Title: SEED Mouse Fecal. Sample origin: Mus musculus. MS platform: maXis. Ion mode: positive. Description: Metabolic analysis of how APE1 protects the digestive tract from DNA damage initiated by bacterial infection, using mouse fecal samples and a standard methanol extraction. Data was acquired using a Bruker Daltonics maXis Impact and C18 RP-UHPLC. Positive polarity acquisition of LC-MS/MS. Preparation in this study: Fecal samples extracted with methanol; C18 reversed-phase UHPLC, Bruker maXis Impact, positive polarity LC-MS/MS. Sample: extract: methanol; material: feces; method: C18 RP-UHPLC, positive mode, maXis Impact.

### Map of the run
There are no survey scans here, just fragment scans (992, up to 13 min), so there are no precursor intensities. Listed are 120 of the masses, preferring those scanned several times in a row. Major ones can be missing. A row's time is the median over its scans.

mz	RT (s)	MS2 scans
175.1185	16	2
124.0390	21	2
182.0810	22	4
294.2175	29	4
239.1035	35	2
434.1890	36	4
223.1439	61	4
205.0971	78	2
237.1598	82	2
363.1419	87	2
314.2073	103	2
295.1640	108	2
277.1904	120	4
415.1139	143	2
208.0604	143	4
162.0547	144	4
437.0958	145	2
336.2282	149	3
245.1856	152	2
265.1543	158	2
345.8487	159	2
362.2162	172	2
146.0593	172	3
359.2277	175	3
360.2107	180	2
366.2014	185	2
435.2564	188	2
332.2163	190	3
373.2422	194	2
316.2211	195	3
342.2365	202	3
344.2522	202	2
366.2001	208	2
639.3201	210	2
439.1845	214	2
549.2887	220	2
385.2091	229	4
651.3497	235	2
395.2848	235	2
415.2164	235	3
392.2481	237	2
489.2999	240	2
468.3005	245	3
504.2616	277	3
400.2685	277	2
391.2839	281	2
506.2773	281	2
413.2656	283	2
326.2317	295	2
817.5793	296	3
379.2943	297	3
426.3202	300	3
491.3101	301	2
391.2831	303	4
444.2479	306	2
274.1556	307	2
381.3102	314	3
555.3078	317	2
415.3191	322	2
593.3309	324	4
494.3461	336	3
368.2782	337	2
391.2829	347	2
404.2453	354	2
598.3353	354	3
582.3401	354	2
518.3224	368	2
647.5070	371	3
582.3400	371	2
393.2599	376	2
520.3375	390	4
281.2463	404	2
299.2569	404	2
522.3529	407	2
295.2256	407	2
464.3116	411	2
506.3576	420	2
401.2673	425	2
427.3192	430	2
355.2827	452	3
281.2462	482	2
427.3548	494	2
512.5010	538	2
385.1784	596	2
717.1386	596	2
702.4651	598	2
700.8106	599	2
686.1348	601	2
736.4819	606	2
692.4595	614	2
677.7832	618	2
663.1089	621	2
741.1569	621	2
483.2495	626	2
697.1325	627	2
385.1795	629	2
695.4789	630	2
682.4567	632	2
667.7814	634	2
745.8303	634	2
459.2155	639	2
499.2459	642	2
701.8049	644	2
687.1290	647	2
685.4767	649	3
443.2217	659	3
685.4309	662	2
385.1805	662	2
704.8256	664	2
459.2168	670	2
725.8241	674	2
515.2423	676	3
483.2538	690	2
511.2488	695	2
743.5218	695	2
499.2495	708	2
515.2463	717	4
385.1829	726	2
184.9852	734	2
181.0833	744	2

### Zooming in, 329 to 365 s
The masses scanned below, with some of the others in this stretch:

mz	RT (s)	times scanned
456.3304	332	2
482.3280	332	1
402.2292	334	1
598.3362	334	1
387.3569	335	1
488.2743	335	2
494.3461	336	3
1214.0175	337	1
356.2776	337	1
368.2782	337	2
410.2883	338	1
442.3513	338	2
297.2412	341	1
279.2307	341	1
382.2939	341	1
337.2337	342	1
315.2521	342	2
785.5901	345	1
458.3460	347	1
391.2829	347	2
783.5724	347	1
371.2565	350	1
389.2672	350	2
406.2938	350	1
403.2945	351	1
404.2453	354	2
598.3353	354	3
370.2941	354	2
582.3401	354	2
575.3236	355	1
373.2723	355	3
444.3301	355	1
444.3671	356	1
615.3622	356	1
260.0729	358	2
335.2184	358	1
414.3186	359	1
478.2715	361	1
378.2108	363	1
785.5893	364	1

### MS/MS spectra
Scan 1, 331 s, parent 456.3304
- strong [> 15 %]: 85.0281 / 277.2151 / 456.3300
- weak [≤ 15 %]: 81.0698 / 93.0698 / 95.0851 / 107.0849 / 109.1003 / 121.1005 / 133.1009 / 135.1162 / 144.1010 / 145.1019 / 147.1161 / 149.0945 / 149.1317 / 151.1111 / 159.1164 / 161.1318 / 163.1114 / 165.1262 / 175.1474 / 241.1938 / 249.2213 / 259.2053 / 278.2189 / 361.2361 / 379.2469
[M+H]+ of CAR 18:2;O2, C25H45NO6 (rule-based lipid annotation). Only the carbons, unsaturation and extra oxygens of the chain are known.
Assigned peaks:
456.3300: C25H46NO6+ precursor
379.2469: C22H35O5+
361.2361: C22H33O4+
277.2151: C18H29O2+ (loss of C7H17NO4)
241.1938: C18H25+
175.1474: C13H19+
165.1262: C11H17O+
163.1114: C11H15O+
161.1318: C12H17+
159.1164: C12H15+
151.1111: C10H15O+
149.1317: C11H17+
149.0945: C10H13O+
147.1161: C11H15+
144.1010: C7H14NO2+
135.1162: C10H15+
133.1009: C10H13+
121.1005: C9H13+
109.1003: C8H13+
107.0849: C8H11+
95.0851: C7H11+
93.0698: C7H9+
85.0281: C4H5O2+
81.0698: C6H9+

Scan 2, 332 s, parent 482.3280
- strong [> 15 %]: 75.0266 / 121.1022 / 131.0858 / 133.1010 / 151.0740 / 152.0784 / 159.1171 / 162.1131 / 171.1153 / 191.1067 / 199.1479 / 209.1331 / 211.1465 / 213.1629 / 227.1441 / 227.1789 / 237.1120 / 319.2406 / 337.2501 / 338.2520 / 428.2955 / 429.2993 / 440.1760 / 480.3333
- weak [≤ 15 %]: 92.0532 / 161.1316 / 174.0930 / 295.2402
Likely formula C27H47NO4S ([M+H]+, ion C27H48NO4S+). Estimated probability 0.93. Likely class: Steroids and steroid derivatives.
Assigned peaks:
428.2955: C27H42NOS+ (loss of 3 H2O)
337.2501: C24H33O+
319.2406: C24H31+
237.1120: C13H17O4+
227.1789: C17H23+
227.1441: C13H23OS+
213.1629: C16H21+
211.1465: C16H19+
199.1479: C15H19+
174.0930: C8H16NOS+
171.1153: C13H15+
161.1316: C12H17+
151.0740: C9H11O2+
133.1010: C10H13+
131.0858: C10H11+
92.0532: C3H10NS+
75.0266: C3H7S+
Structure candidates for C27H47NO4S [M+H]+, most likely first:
CSCCNC(=O)CCC(C)C1CCC2C3C(O)CC4CC(O)CCC4(C)C3CC(O)C12C: 0.52
CSCCNC(=O)CCC(C)C1CCC2C3C(O)C(O)C4CC(O)CCC4(C)C3CCC12C: 0.09
none of these: 0.39

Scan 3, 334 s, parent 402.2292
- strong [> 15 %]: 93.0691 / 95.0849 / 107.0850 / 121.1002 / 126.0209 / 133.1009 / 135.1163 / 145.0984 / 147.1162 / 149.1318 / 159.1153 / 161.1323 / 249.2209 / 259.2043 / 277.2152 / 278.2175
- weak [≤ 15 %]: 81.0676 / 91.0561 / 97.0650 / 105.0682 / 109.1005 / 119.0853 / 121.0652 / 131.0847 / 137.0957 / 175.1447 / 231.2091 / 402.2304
Tentatively the lipid FA 18:3;O amide of taurine (C20H35NO5S, [M+H]+). Estimated probability 0.61.
Assigned peaks:
402.2304: C20H36NO5S+ precursor
277.2152: C18H29O2+ (loss of C2H7NO3S)
259.2043: C18H27O+
249.2209: C17H29O+ (loss of C3H7NO4S)
231.2091: C17H27+ (loss of C3H9NO5S)
161.1323: C12H17+
159.1153: C12H15+
149.1318: C11H17+
147.1162: C11H15+
137.0957: C9H13O+
135.1163: C10H15+
133.1009: C10H13+
131.0847: C10H11+
126.0209: C2H8NO3S+
121.1002: C9H13+
119.0853: C9H11+
109.1005: C8H13+
107.0850: C8H11+
97.0650: C6H9O+
95.0849: C7H11+
93.0691: C7H9+

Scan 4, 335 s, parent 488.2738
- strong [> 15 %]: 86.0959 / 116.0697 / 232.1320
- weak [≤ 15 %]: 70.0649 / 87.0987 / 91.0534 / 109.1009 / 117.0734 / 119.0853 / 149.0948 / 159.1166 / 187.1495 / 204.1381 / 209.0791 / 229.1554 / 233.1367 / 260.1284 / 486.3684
Best ion formula, uncertain: C26H38N3O6+. Estimated probability 0.83. Likely class: Carboxylic acids and derivatives.
Assigned peaks:
232.1320: C14H18NO2+
116.0697: C5H10NO2+
86.0959: C5H12N+
70.0649: C4H8N+

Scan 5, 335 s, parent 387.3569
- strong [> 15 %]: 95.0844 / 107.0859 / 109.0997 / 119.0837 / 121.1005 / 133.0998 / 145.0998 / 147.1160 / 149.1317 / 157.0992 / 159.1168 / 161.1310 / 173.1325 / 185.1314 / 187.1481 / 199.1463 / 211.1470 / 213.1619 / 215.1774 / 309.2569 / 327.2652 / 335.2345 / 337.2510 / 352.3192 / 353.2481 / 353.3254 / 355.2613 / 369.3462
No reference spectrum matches. No formula scored well. Losses from the precursor: H2O to 369.3462, H2O + NH3 to 352.3192. By mass alone: 161.1310 C12H17+, 149.1317 C11H17+, 147.1160 C11H15+, 145.0998 C11H13+, 133.0998 C10H13+, 121.1005 C9H13+, 95.0844 C7H11+.

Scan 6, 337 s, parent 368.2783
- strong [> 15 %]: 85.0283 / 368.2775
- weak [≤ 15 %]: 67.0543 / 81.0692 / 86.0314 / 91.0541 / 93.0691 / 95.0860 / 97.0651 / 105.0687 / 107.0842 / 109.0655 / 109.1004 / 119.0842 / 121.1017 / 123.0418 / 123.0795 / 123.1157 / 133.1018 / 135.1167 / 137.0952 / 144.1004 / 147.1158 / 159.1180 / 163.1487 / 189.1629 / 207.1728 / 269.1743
Composition C21H38NO4+; not identified further. Estimated probability 1.00.
Assigned peaks:
368.2775: C21H38NO4+ precursor
189.1629: C14H21+ (loss of C7H17NO4)
147.1158: C11H15+
144.1004: C7H14NO2+
135.1167: C10H15+
123.0795: C8H11O+
119.0842: C9H11+
109.1004: C8H13+
107.0842: C8H11+
91.0541: C7H7+
85.0283: C4H5O2+
81.0692: C6H9+

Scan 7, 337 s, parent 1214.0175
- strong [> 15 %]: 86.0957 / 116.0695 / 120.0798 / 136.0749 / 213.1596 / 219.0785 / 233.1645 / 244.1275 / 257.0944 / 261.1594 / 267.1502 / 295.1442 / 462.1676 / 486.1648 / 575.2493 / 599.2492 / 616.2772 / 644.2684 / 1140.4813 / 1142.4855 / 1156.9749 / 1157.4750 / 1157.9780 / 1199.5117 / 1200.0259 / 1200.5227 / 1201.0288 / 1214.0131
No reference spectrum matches. No formula scored well. By mass alone: 136.0749 C8H10NO+, 120.0798 C8H10N+, 116.0695 C5H10NO2+, 86.0957 C5H12N+.

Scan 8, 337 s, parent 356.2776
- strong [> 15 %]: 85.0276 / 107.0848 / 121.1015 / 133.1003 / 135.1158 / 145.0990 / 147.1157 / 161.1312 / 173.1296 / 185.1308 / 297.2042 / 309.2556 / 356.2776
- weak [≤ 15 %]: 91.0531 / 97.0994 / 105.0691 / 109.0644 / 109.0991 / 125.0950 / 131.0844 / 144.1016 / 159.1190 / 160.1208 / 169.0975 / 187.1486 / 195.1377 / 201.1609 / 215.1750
CAR 13:1, C20H37NO4, [M+H]+; acylcarnitine by its class-specific fragments.
Assigned peaks:
356.2776: C20H38NO4+ precursor
297.2042: C17H29O4+ (loss of C3H9N)
195.1377: C12H19O2+ (loss of C8H19NO2)
185.1308: C14H17+
161.1312: C12H17+
147.1157: C11H15+
144.1016: C7H14NO2+
135.1158: C10H15+
133.1003: C10H13+
131.0844: C10H11+
125.0950: C8H13O+
121.1015: C9H13+
109.0644: C7H9O+
107.0848: C8H11+
105.0691: C8H9+
91.0531: C7H7+
85.0276: C4H5O2+

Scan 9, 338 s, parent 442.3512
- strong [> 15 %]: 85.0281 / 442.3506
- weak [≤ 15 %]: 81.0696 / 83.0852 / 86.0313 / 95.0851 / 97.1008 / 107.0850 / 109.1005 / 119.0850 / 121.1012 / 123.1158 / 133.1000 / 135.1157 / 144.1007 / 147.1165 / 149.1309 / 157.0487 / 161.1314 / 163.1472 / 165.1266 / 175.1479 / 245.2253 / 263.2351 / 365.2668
Level 3: CAR 18:1;O | C25H47NO5 | [M+H]+. Only the carbons, unsaturation and extra oxygens of the chain are known.
Assigned peaks:
442.3506: C25H48NO5+ precursor
263.2351: C18H31O+ (loss of C7H17NO4)
144.1007: C7H14NO2+
121.1012: C9H13+
109.1005: C8H13+
97.1008: C7H13+
95.0851: C7H11+
85.0281: C4H5O2+
83.0852: C6H11+
81.0696: C6H9+

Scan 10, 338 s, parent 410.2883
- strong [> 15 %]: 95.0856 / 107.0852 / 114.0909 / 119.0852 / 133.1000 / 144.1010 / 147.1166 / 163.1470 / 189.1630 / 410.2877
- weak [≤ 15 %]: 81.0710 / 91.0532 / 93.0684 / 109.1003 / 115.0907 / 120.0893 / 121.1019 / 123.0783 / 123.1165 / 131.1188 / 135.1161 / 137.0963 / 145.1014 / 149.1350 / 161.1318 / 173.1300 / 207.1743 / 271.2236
Likely formula C23H39NO5 ([M+H]+, ion C23H40NO5+). Estimated probability 0.83.
Assigned peaks:
410.2877: C23H40NO5+ precursor
189.1630: C14H21+
163.1470: C12H19+
161.1318: C12H17+
147.1166: C11H15+
144.1010: C7H14NO2+
137.0963: C9H13O+
135.1161: C10H15+
133.1000: C10H13+
123.1165: C9H15+
119.0852: C9H11+
114.0909: C6H12NO+
109.1003: C8H13+
107.0852: C8H11+
95.0856: C7H11+
93.0684: C7H9+
91.0532: C7H7+

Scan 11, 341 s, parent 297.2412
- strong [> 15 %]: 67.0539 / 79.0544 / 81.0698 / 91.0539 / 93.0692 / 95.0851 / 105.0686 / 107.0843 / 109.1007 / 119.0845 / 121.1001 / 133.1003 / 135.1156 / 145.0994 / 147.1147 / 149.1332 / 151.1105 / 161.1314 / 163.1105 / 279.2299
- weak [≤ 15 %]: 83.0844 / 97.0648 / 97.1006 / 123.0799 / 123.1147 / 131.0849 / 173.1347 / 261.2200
Tentatively the lipid FA 18:2;O (C18H32O3, [M+H]+). Estimated probability 0.55.
Assigned peaks:
279.2299: C18H31O2+ (loss of H2O)
261.2200: C18H29O+ (loss of 2 H2O)
163.1105: C11H15O+
161.1314: C12H17+
151.1105: C10H15O+ (loss of C8H18O2)
135.1156: C10H15+ (loss of C8H18O3)
133.1003: C10H13+
131.0849: C10H11+
123.0799: C8H11O+ (loss of C10H22O2)
121.1001: C9H13+ (loss of C9H20O3)
119.0845: C9H11+
109.1007: C8H13+ (loss of C10H20O3)
107.0843: C8H11+ (loss of C10H22O3)
105.0686: C8H9+
97.1006: C7H13+
97.0648: C6H9O+
95.0851: C7H11+
93.0692: C7H9+
91.0539: C7H7+
83.0844: C6H11+
81.0698: C6H9+
79.0544: C6H7+
67.0539: C5H7+

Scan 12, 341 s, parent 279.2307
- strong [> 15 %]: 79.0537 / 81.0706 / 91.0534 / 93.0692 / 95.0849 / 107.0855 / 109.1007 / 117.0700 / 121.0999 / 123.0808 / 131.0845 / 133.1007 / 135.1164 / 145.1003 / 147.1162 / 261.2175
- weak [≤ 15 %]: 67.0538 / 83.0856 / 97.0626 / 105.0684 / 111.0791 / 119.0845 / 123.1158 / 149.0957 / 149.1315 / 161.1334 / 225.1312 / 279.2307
Appears at about the same time as scan 11, and together they fit one molecule, C18H32O3, as [M+H]+ there and [M+H-H2O]+ here. The ion is then C18H31O2+.
Assigned peaks:
279.2307: C18H31O2+ precursor
149.1315: C11H17+ (loss of C7H14O2)
149.0957: C10H13O+ (loss of C8H18O)
147.1162: C11H15+ (loss of C7H16O2)
145.1003: C11H13+
135.1164: C10H15+ (loss of C8H16O2)
133.1007: C10H13+ (loss of C8H18O2)
131.0845: C10H11+
123.1158: C9H15+ (loss of C9H16O2)
123.0808: C8H11O+ (loss of C10H20O)
121.0999: C9H13+ (loss of C9H18O2)
119.0845: C9H11+ (loss of C9H20O2)
117.0700: C9H9+
111.0791: C7H11O+ (loss of C11H20O)
109.1007: C8H13+ (loss of C10H18O2)
107.0855: C8H11+ (loss of C10H20O2)
105.0684: C8H9+ (loss of C10H22O2)
95.0849: C7H11+ (loss of C11H20O2)
93.0692: C7H9+ (loss of C11H22O2)
91.0534: C7H7+ (loss of C11H24O2)
83.0856: C6H11+ (loss of C12H20O2)
79.0537: C6H7+
67.0538: C5H7+

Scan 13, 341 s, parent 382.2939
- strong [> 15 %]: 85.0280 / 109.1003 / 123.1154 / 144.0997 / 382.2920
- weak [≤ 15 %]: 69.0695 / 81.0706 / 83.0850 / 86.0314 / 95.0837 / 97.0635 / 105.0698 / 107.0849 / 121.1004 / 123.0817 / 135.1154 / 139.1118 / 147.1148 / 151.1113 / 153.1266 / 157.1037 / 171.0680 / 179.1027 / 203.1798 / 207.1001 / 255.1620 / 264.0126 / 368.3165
Composition C22H40NO4+; not identified further. Estimated probability 1.00.
Assigned peaks:
382.2920: C22H40NO4+ precursor
207.1001: C12H15O3+
153.1266: C10H17O+
151.1113: C10H15O+
139.1118: C9H15O+
135.1154: C10H15+
123.1154: C9H15+
121.1004: C9H13+
109.1003: C8H13+
107.0849: C8H11+
105.0698: C8H9+
97.0635: C6H9O+
85.0280: C4H5O2+
83.0850: C6H11+
69.0695: C5H9+

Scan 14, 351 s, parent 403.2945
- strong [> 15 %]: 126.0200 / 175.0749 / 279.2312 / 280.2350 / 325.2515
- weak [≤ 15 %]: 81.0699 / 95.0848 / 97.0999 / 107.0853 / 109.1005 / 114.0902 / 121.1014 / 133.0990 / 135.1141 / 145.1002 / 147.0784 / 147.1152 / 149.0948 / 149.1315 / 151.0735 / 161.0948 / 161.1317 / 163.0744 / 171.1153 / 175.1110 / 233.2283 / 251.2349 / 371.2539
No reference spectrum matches. Tentative formulas, best first: C24H39N2O3+ 0.29. By mass alone: 171.1153 C13H15+, 161.1317 C12H17+, 149.1315 C11H17+, 147.1152 C11H15+, 145.1002 C11H13+, 109.1005 C8H13+, 107.0853 C8H11+, 97.0999 C7H13+, 95.0848 C7H11+, 81.0699 C6H9+.

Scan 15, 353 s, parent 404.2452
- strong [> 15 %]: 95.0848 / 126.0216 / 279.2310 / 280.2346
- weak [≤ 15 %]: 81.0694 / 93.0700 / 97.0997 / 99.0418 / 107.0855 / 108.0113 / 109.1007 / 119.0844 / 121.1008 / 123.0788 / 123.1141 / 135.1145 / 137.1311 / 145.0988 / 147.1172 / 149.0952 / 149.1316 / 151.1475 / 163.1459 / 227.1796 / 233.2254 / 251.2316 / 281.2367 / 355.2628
Tentatively the lipid FA 18:2;O amide of taurine (C20H37NO5S, [M+H]+). Estimated probability 0.65.
Assigned peaks:
279.2310: C18H31O2+ (loss of C2H7NO3S)
233.2254: C17H29+ (loss of C3H9NO5S)
151.1475: C11H19+
149.1316: C11H17+
149.0952: C10H13O+
137.1311: C10H17+
126.0216: C2H8NO3S+
121.1008: C9H13+
109.1007: C8H13+
107.0855: C8H11+
97.0997: C7H13+
95.0848: C7H11+
81.0694: C6H9+

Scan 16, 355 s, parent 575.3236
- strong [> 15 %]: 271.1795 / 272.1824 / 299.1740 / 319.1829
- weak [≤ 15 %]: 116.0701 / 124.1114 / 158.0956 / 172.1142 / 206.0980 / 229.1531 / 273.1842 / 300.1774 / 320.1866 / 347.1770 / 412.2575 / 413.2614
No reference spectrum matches. Tentative formulas, best first: C30H47N4O5S+ 0.09. By mass alone: 158.0956 C11H12N+, 124.1114 C8H14N+, 116.0701 C5H10NO2+.

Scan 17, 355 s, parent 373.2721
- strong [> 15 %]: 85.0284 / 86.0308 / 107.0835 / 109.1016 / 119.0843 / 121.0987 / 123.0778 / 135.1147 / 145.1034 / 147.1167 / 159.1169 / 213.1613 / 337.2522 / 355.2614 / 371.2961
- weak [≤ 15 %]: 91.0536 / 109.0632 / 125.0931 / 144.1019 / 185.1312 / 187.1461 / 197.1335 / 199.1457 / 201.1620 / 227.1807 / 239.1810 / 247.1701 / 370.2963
Composition C24H37O3+; not identified further.

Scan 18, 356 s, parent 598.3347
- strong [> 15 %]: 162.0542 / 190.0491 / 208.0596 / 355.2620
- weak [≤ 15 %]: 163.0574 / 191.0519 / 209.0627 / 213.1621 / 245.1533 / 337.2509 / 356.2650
Best ion formula, uncertain: C34H48NO8+. Another ion of the same compound would help confirm this. Estimated probability 0.51.
Assigned peaks:
355.2620: C24H35O2+
208.0596: C10H10NO4+
190.0491: C10H8NO3+
162.0542: C9H8NO2+

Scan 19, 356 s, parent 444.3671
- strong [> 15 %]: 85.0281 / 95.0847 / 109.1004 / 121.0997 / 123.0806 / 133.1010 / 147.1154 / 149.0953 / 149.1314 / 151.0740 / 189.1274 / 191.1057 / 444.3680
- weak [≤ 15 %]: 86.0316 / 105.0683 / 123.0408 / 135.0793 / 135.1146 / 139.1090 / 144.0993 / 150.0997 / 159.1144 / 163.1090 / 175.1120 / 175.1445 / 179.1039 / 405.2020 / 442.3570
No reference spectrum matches. Tentative formulas, best first: C25H50NO5+ 0.69. Assuming C25H50NO5+: assigned ions: 191.1057 C12H15O2+, 151.0740 C9H11O2+, 149.1314 C11H17+, 149.0953 C10H13O+, 147.1154 C11H15+, 135.0793 C9H11O+, 133.1010 C10H13+, 123.0806 C8H11O+, 121.0997 C9H13+, 109.1004 C8H13+, 95.0847 C7H11+, 85.0281 C4H5O2+.

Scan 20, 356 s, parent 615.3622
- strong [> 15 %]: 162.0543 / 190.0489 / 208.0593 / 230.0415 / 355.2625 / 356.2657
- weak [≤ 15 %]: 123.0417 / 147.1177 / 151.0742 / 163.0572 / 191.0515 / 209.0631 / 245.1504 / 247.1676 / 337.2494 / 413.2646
Best ion formula, uncertain: C34H51N2O8+. Estimated probability 0.65.
Assigned peaks:
413.2646: C26H37O4+
355.2625: C24H35O2+
230.0415: C9H10O7+•
208.0593: C10H10NO4+
190.0489: C10H8NO3+
162.0543: C9H8NO2+

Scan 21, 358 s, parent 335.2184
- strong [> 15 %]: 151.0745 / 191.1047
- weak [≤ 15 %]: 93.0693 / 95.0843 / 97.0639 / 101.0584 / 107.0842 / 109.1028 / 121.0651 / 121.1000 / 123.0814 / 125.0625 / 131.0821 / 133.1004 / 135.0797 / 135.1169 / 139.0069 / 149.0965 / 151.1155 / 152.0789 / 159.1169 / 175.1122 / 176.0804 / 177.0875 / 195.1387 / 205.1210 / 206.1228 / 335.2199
Best ion formula, uncertain: C20H31O4+. This scan alone may not settle the call. Estimated probability 0.80.
Assigned peaks:
335.2199: C20H31O4+ precursor
205.1210: C13H17O2+ (loss of C7H14O2)
191.1047: C12H15O2+ (loss of C8H16O2)
151.0745: C9H11O2+ (loss of C11H20O2)
135.1169: C10H15+
121.1000: C9H13+
93.0693: C7H9+

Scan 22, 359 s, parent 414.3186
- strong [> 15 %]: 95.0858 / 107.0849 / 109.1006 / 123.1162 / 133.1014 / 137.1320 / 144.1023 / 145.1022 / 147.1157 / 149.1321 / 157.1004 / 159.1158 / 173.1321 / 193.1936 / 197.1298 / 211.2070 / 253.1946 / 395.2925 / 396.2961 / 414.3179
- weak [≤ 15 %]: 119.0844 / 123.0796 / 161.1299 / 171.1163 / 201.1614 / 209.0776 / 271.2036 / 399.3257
Best ion formula, uncertain: C23H44NO5+. Estimated probability 0.53.
Assigned peaks:
414.3179: C23H44NO5+ precursor
193.1936: C14H25+
173.1321: C13H17+
171.1163: C13H15+
159.1158: C12H15+
157.1004: C12H13+
149.1321: C11H17+
147.1157: C11H15+
137.1320: C10H17+
133.1014: C10H13+
123.1162: C9H15+
123.0796: C8H11O+
119.0844: C9H11+
109.1006: C8H13+
107.0849: C8H11+
95.0858: C7H11+

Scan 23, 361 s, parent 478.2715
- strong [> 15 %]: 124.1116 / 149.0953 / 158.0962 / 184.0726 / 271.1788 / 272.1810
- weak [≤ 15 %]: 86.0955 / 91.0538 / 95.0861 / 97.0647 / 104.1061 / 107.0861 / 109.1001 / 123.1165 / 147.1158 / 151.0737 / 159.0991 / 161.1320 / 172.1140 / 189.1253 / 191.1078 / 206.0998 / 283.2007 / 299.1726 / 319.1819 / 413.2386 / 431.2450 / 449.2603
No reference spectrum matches. Tentative formulas, best first: C25H40N3O4S+ 0.14. By mass alone: 161.1320 C12H17+, 158.0962 C11H12N+, 149.0953 C10H13O+, 147.1158 C11H15+, 124.1116 C8H14N+, 109.1001 C8H13+, 104.1061 C5H14NO+, 97.0647 C6H9O+, 86.0955 C5H12N+.

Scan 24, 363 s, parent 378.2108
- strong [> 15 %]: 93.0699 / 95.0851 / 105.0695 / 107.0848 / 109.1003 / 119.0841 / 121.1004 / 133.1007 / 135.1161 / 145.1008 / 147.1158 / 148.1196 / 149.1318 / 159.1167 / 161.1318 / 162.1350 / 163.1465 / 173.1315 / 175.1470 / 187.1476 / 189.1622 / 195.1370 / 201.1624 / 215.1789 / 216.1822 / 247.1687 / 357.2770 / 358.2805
Best ion formula, uncertain: C17H32NO8+. This spectrum alone may not be enough to confirm it. Estimated probability 0.53.
Assigned peaks:
247.1687: C16H23O2+
215.1789: C16H23+
201.1624: C15H21+
195.1370: C12H19O2+ (loss of C5H13NO6)
189.1622: C14H21+
187.1476: C14H19+
175.1470: C13H19+
173.1315: C13H17+
163.1465: C12H19+
161.1318: C12H17+
159.1167: C12H15+
149.1318: C11H17+
147.1158: C11H15+
145.1008: C11H13+
135.1161: C10H15+
133.1007: C10H13+
121.1004: C9H13+
119.0841: C9H11+
109.1003: C8H13+
107.0848: C8H11+
105.0695: C8H9+
95.0851: C7H11+
93.0699: C7H9+

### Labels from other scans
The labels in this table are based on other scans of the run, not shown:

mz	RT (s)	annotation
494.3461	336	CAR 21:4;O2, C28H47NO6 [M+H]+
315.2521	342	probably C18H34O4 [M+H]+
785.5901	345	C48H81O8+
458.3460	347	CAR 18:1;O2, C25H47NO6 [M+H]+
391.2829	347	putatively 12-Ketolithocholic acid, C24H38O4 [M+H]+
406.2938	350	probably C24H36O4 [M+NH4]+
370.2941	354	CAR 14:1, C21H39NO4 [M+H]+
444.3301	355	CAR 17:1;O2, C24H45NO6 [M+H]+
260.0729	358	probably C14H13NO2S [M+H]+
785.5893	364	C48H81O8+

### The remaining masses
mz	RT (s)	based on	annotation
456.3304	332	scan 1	CAR 18:2;O2, C25H45NO6 [M+H]+
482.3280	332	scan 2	probably C27H47NO4S [M+H]+
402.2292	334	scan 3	tentatively FA 18:3;O amide of taurine, C20H35NO5S [M+H]+
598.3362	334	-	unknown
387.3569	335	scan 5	unknown
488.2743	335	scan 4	tentatively C26H38N3O6+
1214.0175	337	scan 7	unknown
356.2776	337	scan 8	CAR 13:1, C20H37NO4 [M+H]+
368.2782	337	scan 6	C21H38NO4+
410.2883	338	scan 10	probably C23H39NO5 [M+H]+
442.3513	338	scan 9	CAR 18:1;O, C25H47NO5 [M+H]+
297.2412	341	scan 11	tentatively FA 18:2;O, C18H32O3 [M+H]+
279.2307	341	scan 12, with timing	probably [M+H-H2O]+ of the molecule that gives 297.2412 (tentatively FA 18:2;O)
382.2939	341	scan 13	C22H40NO4+
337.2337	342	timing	probably [M+Na]+ of the molecule that gives 315.2521 (C18H34O4)
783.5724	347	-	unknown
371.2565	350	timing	probably [M+H-H2O]+ of the molecule that gives 406.2938 (C24H36O4)
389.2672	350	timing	probably [M+H]+ of the molecule that gives 406.2938 (C24H36O4)
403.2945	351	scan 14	unknown
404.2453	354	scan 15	tentatively FA 18:2;O amide of taurine, C20H37NO5S [M+H]+
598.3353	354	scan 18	tentatively C34H48NO8+
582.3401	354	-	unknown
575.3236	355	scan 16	unknown
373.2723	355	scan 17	probably C24H37O3+
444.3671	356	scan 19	unknown
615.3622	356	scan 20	tentatively C34H51N2O8+
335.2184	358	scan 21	tentatively C20H31O4+
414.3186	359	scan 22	tentatively C23H44NO5+
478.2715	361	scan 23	unknown
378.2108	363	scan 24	tentatively C17H32NO8+

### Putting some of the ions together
- At 341 s, 2 masses probably come from one molecule, tentatively FA 18:2;O (C18H32O3): 297.2412 [M+H]+ and 279.2307 [M+H-H2O]+.
- At 342 s, 2 masses probably come from one molecule, C18H34O4: 315.2521 [M+H]+ and 337.2337 [M+Na]+.
- At 350 s, 3 masses probably come from one molecule, C24H36O4: 406.2938 [M+NH4]+, 389.2672 [M+H]+ and 371.2565 [M+H-H2O]+.